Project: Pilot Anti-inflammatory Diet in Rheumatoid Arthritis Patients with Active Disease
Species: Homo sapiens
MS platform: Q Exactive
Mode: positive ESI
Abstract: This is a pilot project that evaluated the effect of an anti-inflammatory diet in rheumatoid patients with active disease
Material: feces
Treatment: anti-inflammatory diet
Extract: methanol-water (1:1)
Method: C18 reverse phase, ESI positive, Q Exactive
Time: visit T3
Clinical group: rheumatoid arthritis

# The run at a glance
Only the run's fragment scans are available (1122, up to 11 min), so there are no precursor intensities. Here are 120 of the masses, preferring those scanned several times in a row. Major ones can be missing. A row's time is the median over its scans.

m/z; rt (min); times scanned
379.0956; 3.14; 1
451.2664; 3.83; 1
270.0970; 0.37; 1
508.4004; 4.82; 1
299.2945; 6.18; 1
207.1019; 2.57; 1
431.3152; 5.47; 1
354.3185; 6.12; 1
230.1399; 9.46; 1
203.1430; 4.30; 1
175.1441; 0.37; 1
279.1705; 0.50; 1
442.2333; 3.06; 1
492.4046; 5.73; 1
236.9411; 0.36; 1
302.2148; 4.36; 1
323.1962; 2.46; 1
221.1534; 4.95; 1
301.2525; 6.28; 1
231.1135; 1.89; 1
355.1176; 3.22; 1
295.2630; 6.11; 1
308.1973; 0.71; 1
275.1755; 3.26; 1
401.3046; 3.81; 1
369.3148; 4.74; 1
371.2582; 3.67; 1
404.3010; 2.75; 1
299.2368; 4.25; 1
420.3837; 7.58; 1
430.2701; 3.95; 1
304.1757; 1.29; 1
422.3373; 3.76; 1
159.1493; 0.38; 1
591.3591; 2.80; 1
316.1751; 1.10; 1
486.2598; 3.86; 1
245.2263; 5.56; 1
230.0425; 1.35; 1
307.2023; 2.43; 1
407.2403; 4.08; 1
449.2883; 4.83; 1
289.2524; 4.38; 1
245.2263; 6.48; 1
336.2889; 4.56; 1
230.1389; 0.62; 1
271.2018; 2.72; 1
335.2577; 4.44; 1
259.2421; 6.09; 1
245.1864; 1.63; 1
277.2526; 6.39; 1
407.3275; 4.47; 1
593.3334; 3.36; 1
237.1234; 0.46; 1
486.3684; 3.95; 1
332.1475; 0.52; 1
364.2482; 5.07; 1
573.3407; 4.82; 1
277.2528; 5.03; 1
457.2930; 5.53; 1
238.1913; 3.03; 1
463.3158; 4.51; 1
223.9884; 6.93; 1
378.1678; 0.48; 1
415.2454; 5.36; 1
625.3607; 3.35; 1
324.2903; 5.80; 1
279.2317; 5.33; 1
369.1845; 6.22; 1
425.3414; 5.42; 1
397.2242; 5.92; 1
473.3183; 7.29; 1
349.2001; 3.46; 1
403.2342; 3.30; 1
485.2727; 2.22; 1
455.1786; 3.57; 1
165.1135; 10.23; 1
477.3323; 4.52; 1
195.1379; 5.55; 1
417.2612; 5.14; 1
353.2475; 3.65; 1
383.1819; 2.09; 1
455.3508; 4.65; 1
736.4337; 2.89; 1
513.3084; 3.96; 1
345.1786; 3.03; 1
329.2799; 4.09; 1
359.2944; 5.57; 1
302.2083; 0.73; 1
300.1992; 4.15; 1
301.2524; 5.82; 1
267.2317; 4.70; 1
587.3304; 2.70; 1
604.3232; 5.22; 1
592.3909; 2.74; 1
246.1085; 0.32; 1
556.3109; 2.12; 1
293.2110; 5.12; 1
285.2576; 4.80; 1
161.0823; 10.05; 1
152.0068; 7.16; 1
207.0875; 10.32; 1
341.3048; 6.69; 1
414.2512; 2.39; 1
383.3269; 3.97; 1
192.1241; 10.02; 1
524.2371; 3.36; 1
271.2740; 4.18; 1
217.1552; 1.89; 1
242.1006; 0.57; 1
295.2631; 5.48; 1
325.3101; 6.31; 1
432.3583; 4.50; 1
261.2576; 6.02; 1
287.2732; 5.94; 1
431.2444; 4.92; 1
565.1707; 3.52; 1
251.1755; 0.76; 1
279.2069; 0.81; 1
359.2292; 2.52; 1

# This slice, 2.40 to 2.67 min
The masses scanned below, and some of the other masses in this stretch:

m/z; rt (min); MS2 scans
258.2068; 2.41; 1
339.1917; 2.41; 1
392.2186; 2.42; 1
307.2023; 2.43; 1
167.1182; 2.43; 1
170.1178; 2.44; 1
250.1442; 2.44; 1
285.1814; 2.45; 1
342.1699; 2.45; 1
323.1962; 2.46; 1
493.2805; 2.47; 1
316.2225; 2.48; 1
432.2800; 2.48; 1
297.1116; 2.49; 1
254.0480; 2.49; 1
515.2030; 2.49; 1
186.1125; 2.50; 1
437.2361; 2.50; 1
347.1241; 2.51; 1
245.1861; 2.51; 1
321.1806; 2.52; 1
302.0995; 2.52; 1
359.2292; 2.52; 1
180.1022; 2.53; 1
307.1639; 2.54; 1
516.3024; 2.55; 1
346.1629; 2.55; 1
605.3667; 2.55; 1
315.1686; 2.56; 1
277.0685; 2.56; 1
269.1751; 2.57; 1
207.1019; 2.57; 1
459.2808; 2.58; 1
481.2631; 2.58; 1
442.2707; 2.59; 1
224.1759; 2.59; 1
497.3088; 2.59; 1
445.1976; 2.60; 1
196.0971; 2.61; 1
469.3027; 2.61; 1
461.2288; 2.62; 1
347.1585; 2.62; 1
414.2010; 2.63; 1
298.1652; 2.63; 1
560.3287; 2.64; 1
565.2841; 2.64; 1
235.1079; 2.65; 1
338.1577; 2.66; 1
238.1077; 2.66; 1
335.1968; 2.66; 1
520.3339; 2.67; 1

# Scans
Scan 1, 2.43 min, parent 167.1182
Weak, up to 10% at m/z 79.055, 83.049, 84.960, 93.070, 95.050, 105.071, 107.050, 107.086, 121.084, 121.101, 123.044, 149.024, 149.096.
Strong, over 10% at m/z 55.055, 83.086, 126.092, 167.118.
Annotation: The ion is C9H15N2O+.
Peaks: 55.055 C4H7+; 83.086 C6H11+ loss of C3H4N2O; 93.070 C7H9+ loss of C2H6N2O; 107.086 C8H11+ loss of CH4N2O; 126.092 C7H12NO+ loss of C2H3N; 167.118 precursor

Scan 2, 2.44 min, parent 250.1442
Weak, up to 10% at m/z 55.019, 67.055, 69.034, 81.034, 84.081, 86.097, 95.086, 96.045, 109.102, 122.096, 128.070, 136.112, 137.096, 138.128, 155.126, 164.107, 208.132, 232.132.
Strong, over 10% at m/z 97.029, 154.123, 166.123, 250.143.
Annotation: The ion is C14H20NO3+.
Peaks: 69.034 C4H5O+; 81.034 C5H5O+; 84.081 C5H10N+; 95.086 C7H11+; 96.045 C5H6NO+; 97.029 C5H5O2+; 109.102 C8H13+; 136.112 C9H14N+; 137.096 C9H13O+; 138.128 C9H16N+; 154.123 C9H16NO+ loss of C5H4O2; 164.107 C10H14NO+ loss of C4H6O2; 166.123 C10H16NO+ loss of C4H4O2; 250.143 precursor

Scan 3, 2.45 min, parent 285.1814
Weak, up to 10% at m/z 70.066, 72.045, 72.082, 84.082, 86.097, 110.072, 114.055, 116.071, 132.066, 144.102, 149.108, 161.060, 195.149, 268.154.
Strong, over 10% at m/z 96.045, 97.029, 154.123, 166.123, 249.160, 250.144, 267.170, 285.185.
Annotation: Ion C14H25N2O4+, likely [M+H]+ of C14H24N2O4; structure open.
Peaks: 70.066 C4H8N+; 84.082 C5H10N+; 86.097 C5H12N+; 96.045 C5H6NO+; 97.029 C5H5O2+; 132.066 C5H10NO3+; 144.102 C7H14NO2+; 149.108 C9H13N2+; 154.123 C9H16NO+; 166.123 C10H16NO+; 249.160 C14H21N2O2+ loss of 2 H2O; 250.144 C14H20NO3+ loss of H2O + NH3; 267.170 C14H23N2O3+ loss of H2O; 268.154 C14H22NO4+ loss of NH3

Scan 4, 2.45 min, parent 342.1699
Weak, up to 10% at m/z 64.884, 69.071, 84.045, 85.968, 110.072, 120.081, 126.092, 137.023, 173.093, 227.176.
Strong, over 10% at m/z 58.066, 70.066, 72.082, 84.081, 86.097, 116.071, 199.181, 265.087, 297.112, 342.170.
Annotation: The ion is C20H24NO4+.
Peaks: 58.066 C3H8N+; 69.071 C5H9+; 70.066 C4H8N+; 72.082 C4H10N+; 84.045 C4H6NO+; 84.081 C5H10N+; 86.097 C5H12N+; 116.071 C5H10NO2+; 120.081 C8H10N+; 126.092 C7H12NO+; 137.023 C7H5O3+; 265.087 C17H13O3+; 297.112 C18H17O4+ loss of C2H7N; 342.170 precursor

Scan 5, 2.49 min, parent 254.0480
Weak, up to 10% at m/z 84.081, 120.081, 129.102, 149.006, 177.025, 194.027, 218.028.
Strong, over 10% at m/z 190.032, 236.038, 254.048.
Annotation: Ion C11H12NO4S+, likely [M+H]+ of C11H11NO4S; structure open.
Peaks: 149.006 C8H5OS+; 190.032 C10H8NOS+ loss of CH2O2 + H2O; 194.027 C9H8NO2S+ loss of C2H4O2; 236.038 C11H10NO3S+ loss of H2O; 254.048 precursor

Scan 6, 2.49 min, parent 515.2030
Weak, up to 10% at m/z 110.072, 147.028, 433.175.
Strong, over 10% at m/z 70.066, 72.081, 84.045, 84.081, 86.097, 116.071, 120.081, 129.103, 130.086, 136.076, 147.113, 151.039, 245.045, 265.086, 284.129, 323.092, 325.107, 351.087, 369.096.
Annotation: By mass alone: 147.113 C6H15N2O2+, 130.086 C6H12NO2+, 129.103 C6H13N2O+, 120.081 C8H10N+, 116.071 C5H10NO2+, 110.072 C5H8N3+, 86.097 C5H12N+, 84.081 C5H10N+, 84.045 C4H6NO+, 72.081 C4H10N+, 70.066 C4H8N+. Tentative formulas, best first: C26H31N2O9+, score 0.26.

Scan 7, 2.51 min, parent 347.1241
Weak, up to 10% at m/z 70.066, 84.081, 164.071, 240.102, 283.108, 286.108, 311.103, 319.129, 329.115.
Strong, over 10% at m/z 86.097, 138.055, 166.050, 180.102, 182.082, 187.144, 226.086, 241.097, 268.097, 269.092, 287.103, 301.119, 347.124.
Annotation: Ion C17H19N2O6+, likely [M+H]+ of C17H18N2O6; structure open.
Peaks: 70.066 C4H8N+; 84.081 C5H10N+; 86.097 C5H12N+; 138.055 C7H8NO2+; 164.071 C9H10NO2+; 166.050 C8H8NO3+; 180.102 C10H14NO2+; 182.082 C9H12NO3+; 226.086 C14H12NO2+; 240.102 C15H14NO2+; 241.097 C14H13N2O2+; 268.097 C16H14NO3+ loss of CH5NO3; 269.092 C15H13N2O3+ loss of C2H6O3; 283.108 C16H15N2O3+ loss of CH2O2 + H2O; 286.108 C16H16NO4+ loss of CH3NO2; 287.103 C15H15N2O4+ loss of C2H4O2; 301.119 C16H17N2O4+ loss of CH2O2; 311.103 C17H15N2O4+ loss of 2 H2O; 319.129 C16H19N2O5+ loss of CO; 329.115 C17H17N2O5+ loss of H2O; 347.124 precursor

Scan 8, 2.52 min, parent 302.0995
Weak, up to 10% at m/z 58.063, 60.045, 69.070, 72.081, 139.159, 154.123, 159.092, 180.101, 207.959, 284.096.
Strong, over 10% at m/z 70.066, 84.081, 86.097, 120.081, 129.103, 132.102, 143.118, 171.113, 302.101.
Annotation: By mass alone: 171.113 C8H15N2O2+, 159.092 C10H11N2+, 143.118 C7H15N2O+, 132.102 C6H14NO2+, 129.103 C6H13N2O+, 120.081 C8H10N+, 86.097 C5H12N+, 84.081 C5H10N+, 72.081 C4H10N+, 69.070 C5H9+, 60.045 C2H6NO+. Tentative formulas, best first: C12H20N3O2S2+, score 0.16.

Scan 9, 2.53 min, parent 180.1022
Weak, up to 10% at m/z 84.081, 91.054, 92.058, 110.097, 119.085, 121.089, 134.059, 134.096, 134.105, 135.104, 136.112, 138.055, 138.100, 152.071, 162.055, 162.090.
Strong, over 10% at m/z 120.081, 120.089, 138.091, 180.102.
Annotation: Ion C10H14NO2+, likely [M+H]+ of C10H13NO2; structure open.
Chance of each structure for C10H13NO2 [M+H]+: N-(4-ethylphenyl)-N-hydroxyacetamide, CCc1ccc(N(O)C(C)=O)cc1 (0.14); other (0.86)
Peaks: 84.081 C5H10N+ loss of C5H4O2; 91.054 C7H7+ loss of C3H7NO2; 110.097 C7H12N+ loss of C3H2O2; 119.085 C9H11+ loss of CH3NO2; 120.081 C8H10N+ loss of C2H4O2; 121.089 C8H11N+•; 134.059 C8H8NO+ loss of C2H6O; 134.096 C9H12N+ loss of CH2O2; 136.112 C9H14N+ loss of CO2; 138.055 C7H8NO2+ loss of C3H6; 138.091 C8H12NO+ loss of C2H2O; 152.071 C8H10NO2+ loss of C2H4; 180.102 precursor

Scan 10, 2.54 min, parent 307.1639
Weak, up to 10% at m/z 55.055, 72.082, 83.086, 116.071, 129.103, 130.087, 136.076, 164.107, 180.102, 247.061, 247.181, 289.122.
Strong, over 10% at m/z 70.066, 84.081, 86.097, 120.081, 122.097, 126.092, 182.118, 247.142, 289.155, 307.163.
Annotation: Tentative composition C14H24N2NaO4+. Another ion of the same compound would help confirm this.
Peaks: 55.055 C4H7+; 70.066 C4H8N+; 72.082 C4H10N+; 83.086 C6H11+; 84.081 C5H10N+; 86.097 C5H12N+; 116.071 C5H10NO2+; 120.081 C8H10N+; 122.097 C8H12N+; 126.092 C7H12NO+; 129.103 C6H13N2O+; 130.087 C6H12NO2+; 136.076 C8H10NO+; 164.107 C10H14NO+; 180.102 C10H14NO2+; 182.118 C10H16NO2+; 247.142 C12H20N2NaO2+ loss of C2H4O2; 307.163 precursor

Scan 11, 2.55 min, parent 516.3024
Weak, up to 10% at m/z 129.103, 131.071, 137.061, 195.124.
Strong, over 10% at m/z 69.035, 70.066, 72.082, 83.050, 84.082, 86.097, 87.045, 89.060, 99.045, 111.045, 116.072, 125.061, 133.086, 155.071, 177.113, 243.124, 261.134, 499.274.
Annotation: Tentative composition C22H46NO12+.
Peaks: 69.035 C4H5O+; 83.050 C5H7O+; 87.045 C4H7O2+; 89.060 C4H9O2+; 99.045 C5H7O2+; 111.045 C6H7O2+; 125.061 C7H9O2+; 131.071 C6H11O3+; 133.086 C6H13O3+; 137.061 C8H9O2+; 155.071 C8H11O3+; 177.113 C8H17O4+; 195.124 C8H19O5+; 243.124 C12H19O5+; 261.134 C12H21O6+

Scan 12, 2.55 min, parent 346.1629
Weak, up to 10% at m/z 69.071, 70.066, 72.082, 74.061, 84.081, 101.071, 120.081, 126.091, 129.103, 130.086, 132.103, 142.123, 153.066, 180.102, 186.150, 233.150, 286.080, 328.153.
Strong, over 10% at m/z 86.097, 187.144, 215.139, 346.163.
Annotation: Ion C17H25NNaO5+, likely [M+Na]+ of C17H25NO5; structure open. Another ion of the same compound would help confirm this.
Peaks: 69.071 C5H9+; 70.066 C4H8N+; 72.082 C4H10N+; 74.061 C3H8NO+; 84.081 C5H10N+; 86.097 C5H12N+; 120.081 C8H10N+; 126.091 C7H12NO+; 130.086 C6H12NO2+; 132.103 C6H14NO2+; 142.123 C8H16NO+; 180.102 C10H14NO2+; 186.150 C10H20NO2+; 328.153 C17H23NNaO4+ loss of H2O; 346.163 precursor

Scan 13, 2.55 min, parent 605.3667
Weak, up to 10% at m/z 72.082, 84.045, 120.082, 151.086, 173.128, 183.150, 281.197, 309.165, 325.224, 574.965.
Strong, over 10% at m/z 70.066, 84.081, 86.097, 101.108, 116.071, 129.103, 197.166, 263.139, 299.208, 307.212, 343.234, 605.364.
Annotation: Tentative composition C30H49N6O7+.
Chance of each structure for C30H48N6O7 [M+H]+: CC(C)CC(N)C(=O)NC(CCCCN)C(=O)NC(C(=O)N1CCCC1C(=O)NC(Cc1ccccc1)C(=O)O)C(C)O (in silico) (0.08); CC(C)CC(NC(=O)C(Cc1ccccc1)NC(=O)C1CCCN1C(=O)C(N)C(C)O)C(=O)NC(CCCCN)C(=O)O (0.03); other (0.89)
Peaks: 70.066 C4H8N+; 72.082 C4H10N+; 84.045 C4H6NO+; 84.081 C5H10N+; 86.097 C5H12N+; 101.108 C5H13N2+; 116.071 C5H10NO2+; 120.082 C8H10N+; 129.103 C6H13N2O+; 151.086 C8H11N2O+; 173.128 C8H17N2O2+; 183.150 C10H19N2O+; 197.166 C11H21N2O+; 263.139 C14H19N2O3+; 299.208 C14H27N4O3+; 307.212 C15H31O6+; 343.234 C16H31N4O4+; 605.364 precursor

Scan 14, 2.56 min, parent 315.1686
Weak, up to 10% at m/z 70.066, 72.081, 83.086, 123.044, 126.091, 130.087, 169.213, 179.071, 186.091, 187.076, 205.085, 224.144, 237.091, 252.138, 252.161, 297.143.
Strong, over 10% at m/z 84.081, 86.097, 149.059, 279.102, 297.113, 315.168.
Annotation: Ion C16H24N2NaO3+, likely [M+Na]+ of C16H24N2O3; structure open. Another ion of the same compound would help confirm this.
Peaks: 70.066 C4H8N+; 72.081 C4H10N+; 83.086 C6H11+; 84.081 C5H10N+; 86.097 C5H12N+; 123.044 C7H7O2+; 126.091 C7H12NO+; 130.087 C6H12NO2+; 149.059 C9H9O2+; 179.071 C10H11O3+; 186.091 C12H12NO+; 187.076 C12H11O2+; 224.144 C16H18N+; 252.161 C14H22NO3+ loss of C2H2NNa; 315.168 precursor

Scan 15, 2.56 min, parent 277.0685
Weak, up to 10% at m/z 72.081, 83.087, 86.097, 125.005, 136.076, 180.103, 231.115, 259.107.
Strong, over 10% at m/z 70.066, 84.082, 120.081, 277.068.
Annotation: By mass alone: 86.097 C5H12N+, 84.082 C5H10N+, 72.081 C4H10N+.

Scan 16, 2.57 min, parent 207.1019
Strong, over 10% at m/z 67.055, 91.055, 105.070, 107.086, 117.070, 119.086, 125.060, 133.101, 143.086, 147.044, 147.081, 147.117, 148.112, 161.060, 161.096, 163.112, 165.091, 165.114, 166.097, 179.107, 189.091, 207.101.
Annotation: The ion is C12H15O3+.
Peaks: 67.055 C5H7+; 91.055 C7H7+; 105.070 C8H9+; 107.086 C8H11+; 117.070 C9H9+ loss of C3H6O3; 119.086 C9H11+ loss of C3H4O3; 125.060 C7H9O2+ loss of C5H6O; 133.101 C10H13+ loss of C2H2O3; 143.086 C11H11+ loss of CH2O2 + H2O; 147.044 C9H7O2+ loss of C3H8O; 147.081 C10H11O+ loss of C2H4O2; 161.060 C10H9O2+ loss of C2H6O; 161.096 C11H13O+ loss of CH2O2; 163.112 C11H15O+ loss of CO2; 165.091 C10H13O2+ loss of C2H2O; 179.107 C11H15O2+ loss of CO; 189.091 C12H13O2+ loss of H2O; 207.101 precursor

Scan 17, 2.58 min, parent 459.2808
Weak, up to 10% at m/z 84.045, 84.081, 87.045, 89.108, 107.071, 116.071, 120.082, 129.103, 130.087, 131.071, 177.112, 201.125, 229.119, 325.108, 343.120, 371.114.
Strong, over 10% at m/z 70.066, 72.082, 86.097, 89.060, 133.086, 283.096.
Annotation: By mass alone: 133.086 C6H13O3+, 89.108 C4H13N2+, 89.060 C4H9O2+, 87.045 C4H7O2+, 86.097 C5H12N+, 84.081 C5H10N+, 72.082 C4H10N+, 70.066 C4H8N+. Tentative formulas, best first: C21H39N4O7+, score 0.09.

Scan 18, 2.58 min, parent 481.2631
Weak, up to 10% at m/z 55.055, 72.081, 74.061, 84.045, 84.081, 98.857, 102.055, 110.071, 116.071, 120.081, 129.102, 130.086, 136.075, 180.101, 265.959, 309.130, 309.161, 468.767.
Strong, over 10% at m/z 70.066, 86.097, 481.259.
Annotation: By mass alone: 120.081 C8H10N+, 116.071 C5H10NO2+, 110.071 C5H8N3+, 102.055 C4H8NO2+, 86.097 C5H12N+, 84.081 C5H10N+, 84.045 C4H6NO+, 74.061 C3H8NO+, 72.081 C4H10N+, 70.066 C4H8N+, 55.055 C4H7+. Tentative formulas, best first: C27H37N4O2S+, score 0.12.

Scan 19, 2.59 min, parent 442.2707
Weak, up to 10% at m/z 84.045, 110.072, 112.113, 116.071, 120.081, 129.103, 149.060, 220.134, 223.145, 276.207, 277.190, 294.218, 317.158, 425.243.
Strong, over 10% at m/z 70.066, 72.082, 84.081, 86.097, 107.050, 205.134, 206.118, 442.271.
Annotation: Ion C25H36N3O4+, likely [M+H]+ of C25H35N3O4; structure open. Class: Phenols.
Chance of each structure for C25H35N3O4 [M+H]+: NCCCCN(CCCNC(=O)CCc1ccc(O)cc1)C(=O)CCc1ccc(O)cc1 (in silico) (0.17); O=C(CCc1ccc(O)cc1)NCCCCNCCCNC(=O)CCc1ccc(O)cc1 (in silico) (0.03); other (0.80)
Peaks: 70.066 C4H8N+; 72.082 C4H10N+; 84.081 C5H10N+; 86.097 C5H12N+; 107.050 C7H7O+; 110.072 C5H8N3+; 116.071 C5H10NO2+; 129.103 C6H13N2O+; 149.060 C9H9O2+; 205.134 C12H17N2O+; 206.118 C12H16NO2+; 220.134 C13H18NO2+; 276.207 C16H26N3O+; 294.218 C16H28N3O2+; 425.243 C25H33N2O4+ loss of NH3; 442.271 precursor

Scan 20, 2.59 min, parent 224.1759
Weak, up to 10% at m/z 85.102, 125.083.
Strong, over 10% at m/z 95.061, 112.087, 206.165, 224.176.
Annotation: [M+H]+ of C12H21N3O; a weak lead is N-[2-(1H-imidazol-5-yl)ethyl]heptanamide, CCCCCCC(=O)NCCc1cnc[nH]1 or something close to it.
Peaks: 95.061 C5H7N2+; 112.087 C5H10N3+; 206.165 C12H20N3+ loss of H2O; 224.176 precursor

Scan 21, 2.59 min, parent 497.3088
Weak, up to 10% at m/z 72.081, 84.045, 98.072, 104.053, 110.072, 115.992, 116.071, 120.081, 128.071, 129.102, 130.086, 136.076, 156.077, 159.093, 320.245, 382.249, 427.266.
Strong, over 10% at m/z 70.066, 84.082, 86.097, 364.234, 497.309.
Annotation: By mass alone: 156.077 C6H10N3O2+, 136.076 C8H10NO+, 128.071 C6H10NO2+, 120.081 C8H10N+, 116.071 C5H10NO2+, 86.097 C5H12N+, 84.082 C5H10N+, 84.045 C4H6NO+, 72.081 C4H10N+.

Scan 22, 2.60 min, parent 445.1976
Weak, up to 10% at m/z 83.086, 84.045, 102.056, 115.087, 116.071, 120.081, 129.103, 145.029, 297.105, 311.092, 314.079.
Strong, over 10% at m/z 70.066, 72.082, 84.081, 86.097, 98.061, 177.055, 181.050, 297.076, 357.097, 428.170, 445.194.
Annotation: Tentative formulas, best first: C23H29N2O7+, score 0.79. If C23H29N2O7+: fragments: 428.170 C23H26NO7+, 357.097 C19H17O7+, 311.092 C18H15O5+, 297.076 C17H13O5+, 181.050 C9H9O4+, 177.055 C10H9O3+, 145.029 C9H5O2+, 129.103 C6H13N2O+, 120.081 C8H10N+, 116.071 C5H10NO2+, 115.087 C5H11N2O+, 102.056 C4H8NO2+, 98.061 C5H8NO+, 86.097 C5H12N+, 84.081 C5H10N+, 84.045 C4H6NO+, 83.086 C6H11+, 72.082 C4H10N+, 70.066 C4H8N+.

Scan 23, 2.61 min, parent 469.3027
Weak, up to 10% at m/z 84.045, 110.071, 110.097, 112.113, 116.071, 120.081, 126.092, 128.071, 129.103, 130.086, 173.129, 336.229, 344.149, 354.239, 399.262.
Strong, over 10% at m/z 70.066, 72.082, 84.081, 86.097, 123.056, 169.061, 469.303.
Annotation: By mass alone: 173.129 C8H17N2O2+, 169.061 C7H9N2O3+, 130.086 C6H12NO2+, 129.103 C6H13N2O+, 128.071 C6H10NO2+, 126.092 C7H12NO+, 123.056 C6H7N2O+, 120.081 C8H10N+, 116.071 C5H10NO2+, 112.113 C7H14N+, 110.097 C7H12N+, 110.071 C5H8N3+, 86.097 C5H12N+, 84.081 C5H10N+, 84.045 C4H6NO+, 72.082 C4H10N+, 70.066 C4H8N+.

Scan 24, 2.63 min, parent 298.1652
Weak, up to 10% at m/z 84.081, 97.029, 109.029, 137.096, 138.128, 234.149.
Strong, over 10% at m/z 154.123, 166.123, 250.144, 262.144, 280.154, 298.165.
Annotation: The ion is C15H24NO5+.
Peaks: 97.029 C5H5O2+; 109.029 C6H5O2+; 154.123 C9H16NO+; 166.123 C10H16NO+; 250.144 C14H20NO3+ loss of CH4O2; 262.144 C15H20NO3+ loss of 2 H2O; 280.154 C15H22NO4+ loss of H2O; 298.165 precursor

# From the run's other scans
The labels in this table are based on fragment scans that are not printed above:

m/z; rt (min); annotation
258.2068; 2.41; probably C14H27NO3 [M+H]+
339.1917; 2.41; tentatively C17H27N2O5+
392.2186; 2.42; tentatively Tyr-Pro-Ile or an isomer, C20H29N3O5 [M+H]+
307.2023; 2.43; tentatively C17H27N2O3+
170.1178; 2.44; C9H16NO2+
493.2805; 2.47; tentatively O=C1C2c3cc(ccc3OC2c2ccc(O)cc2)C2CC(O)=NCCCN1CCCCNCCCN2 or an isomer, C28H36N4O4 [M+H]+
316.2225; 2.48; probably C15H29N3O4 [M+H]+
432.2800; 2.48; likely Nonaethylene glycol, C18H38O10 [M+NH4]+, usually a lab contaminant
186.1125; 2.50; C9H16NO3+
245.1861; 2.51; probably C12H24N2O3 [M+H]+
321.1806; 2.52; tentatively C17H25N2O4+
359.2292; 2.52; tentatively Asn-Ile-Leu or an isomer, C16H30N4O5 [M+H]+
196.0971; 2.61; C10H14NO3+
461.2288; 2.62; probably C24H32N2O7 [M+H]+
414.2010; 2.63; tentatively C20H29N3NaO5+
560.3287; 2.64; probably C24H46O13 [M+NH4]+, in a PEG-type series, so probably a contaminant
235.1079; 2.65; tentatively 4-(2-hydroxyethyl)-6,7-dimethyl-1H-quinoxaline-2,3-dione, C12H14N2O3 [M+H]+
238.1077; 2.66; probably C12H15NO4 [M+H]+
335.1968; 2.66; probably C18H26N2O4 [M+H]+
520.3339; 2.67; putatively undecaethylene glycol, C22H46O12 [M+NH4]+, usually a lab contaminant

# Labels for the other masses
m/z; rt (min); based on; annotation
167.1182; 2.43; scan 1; C9H15N2O+
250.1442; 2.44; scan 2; C14H20NO3+
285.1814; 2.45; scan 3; probably C14H24N2O4 [M+H]+
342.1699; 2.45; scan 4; C20H24NO4+
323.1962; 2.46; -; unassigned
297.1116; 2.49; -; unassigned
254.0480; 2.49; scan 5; probably C11H11NO4S [M+H]+
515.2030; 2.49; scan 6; unassigned
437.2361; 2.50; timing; probably [M+Na]+ of the molecule that gives 432.2800 (likely Nonaethylene glycol), usually a lab contaminant
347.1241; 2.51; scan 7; probably C17H18N2O6 [M+H]+
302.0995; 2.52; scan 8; unassigned
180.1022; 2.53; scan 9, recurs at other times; probably C10H13NO2 [M+H]+ (perhaps background, or a peak's tail)
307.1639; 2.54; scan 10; tentatively C14H24N2NaO4+
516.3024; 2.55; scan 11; tentatively C22H46NO12+, in a PEG-type series, so probably a contaminant
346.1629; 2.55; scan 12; probably C17H25NO5 [M+Na]+
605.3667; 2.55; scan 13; tentatively C30H49N6O7+
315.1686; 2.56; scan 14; probably C16H24N2O3 [M+Na]+
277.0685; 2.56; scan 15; unassigned
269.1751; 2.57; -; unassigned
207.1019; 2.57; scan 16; C12H15O3+
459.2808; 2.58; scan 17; unassigned
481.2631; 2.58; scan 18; unassigned
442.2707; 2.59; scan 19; probably C25H35N3O4 [M+H]+
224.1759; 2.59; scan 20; tentatively N-[2-(1H-imidazol-5-yl)ethyl]heptanamide or an isomer, C12H21N3O [M+H]+
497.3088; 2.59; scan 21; unassigned
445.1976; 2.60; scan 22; unassigned
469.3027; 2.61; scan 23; unassigned
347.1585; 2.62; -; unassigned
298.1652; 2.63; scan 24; C15H24NO5+
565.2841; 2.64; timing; probably [M+Na]+ of the molecule that gives 560.3287 (C24H46O13), in a PEG-type series, so probably a contaminant
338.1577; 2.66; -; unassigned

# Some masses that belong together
- At 2.48 min, 2 masses probably come from one molecule, likely Nonaethylene glycol (C18H38O10), usually a lab contaminant: 432.2800 [M+NH4]+ and 437.2361 [M+Na]+.
- At 2.64 min, 2 masses probably come from one molecule, C24H46O13, in a PEG-type series, so probably a contaminant: 560.3287 [M+NH4]+ and 565.2841 [M+Na]+.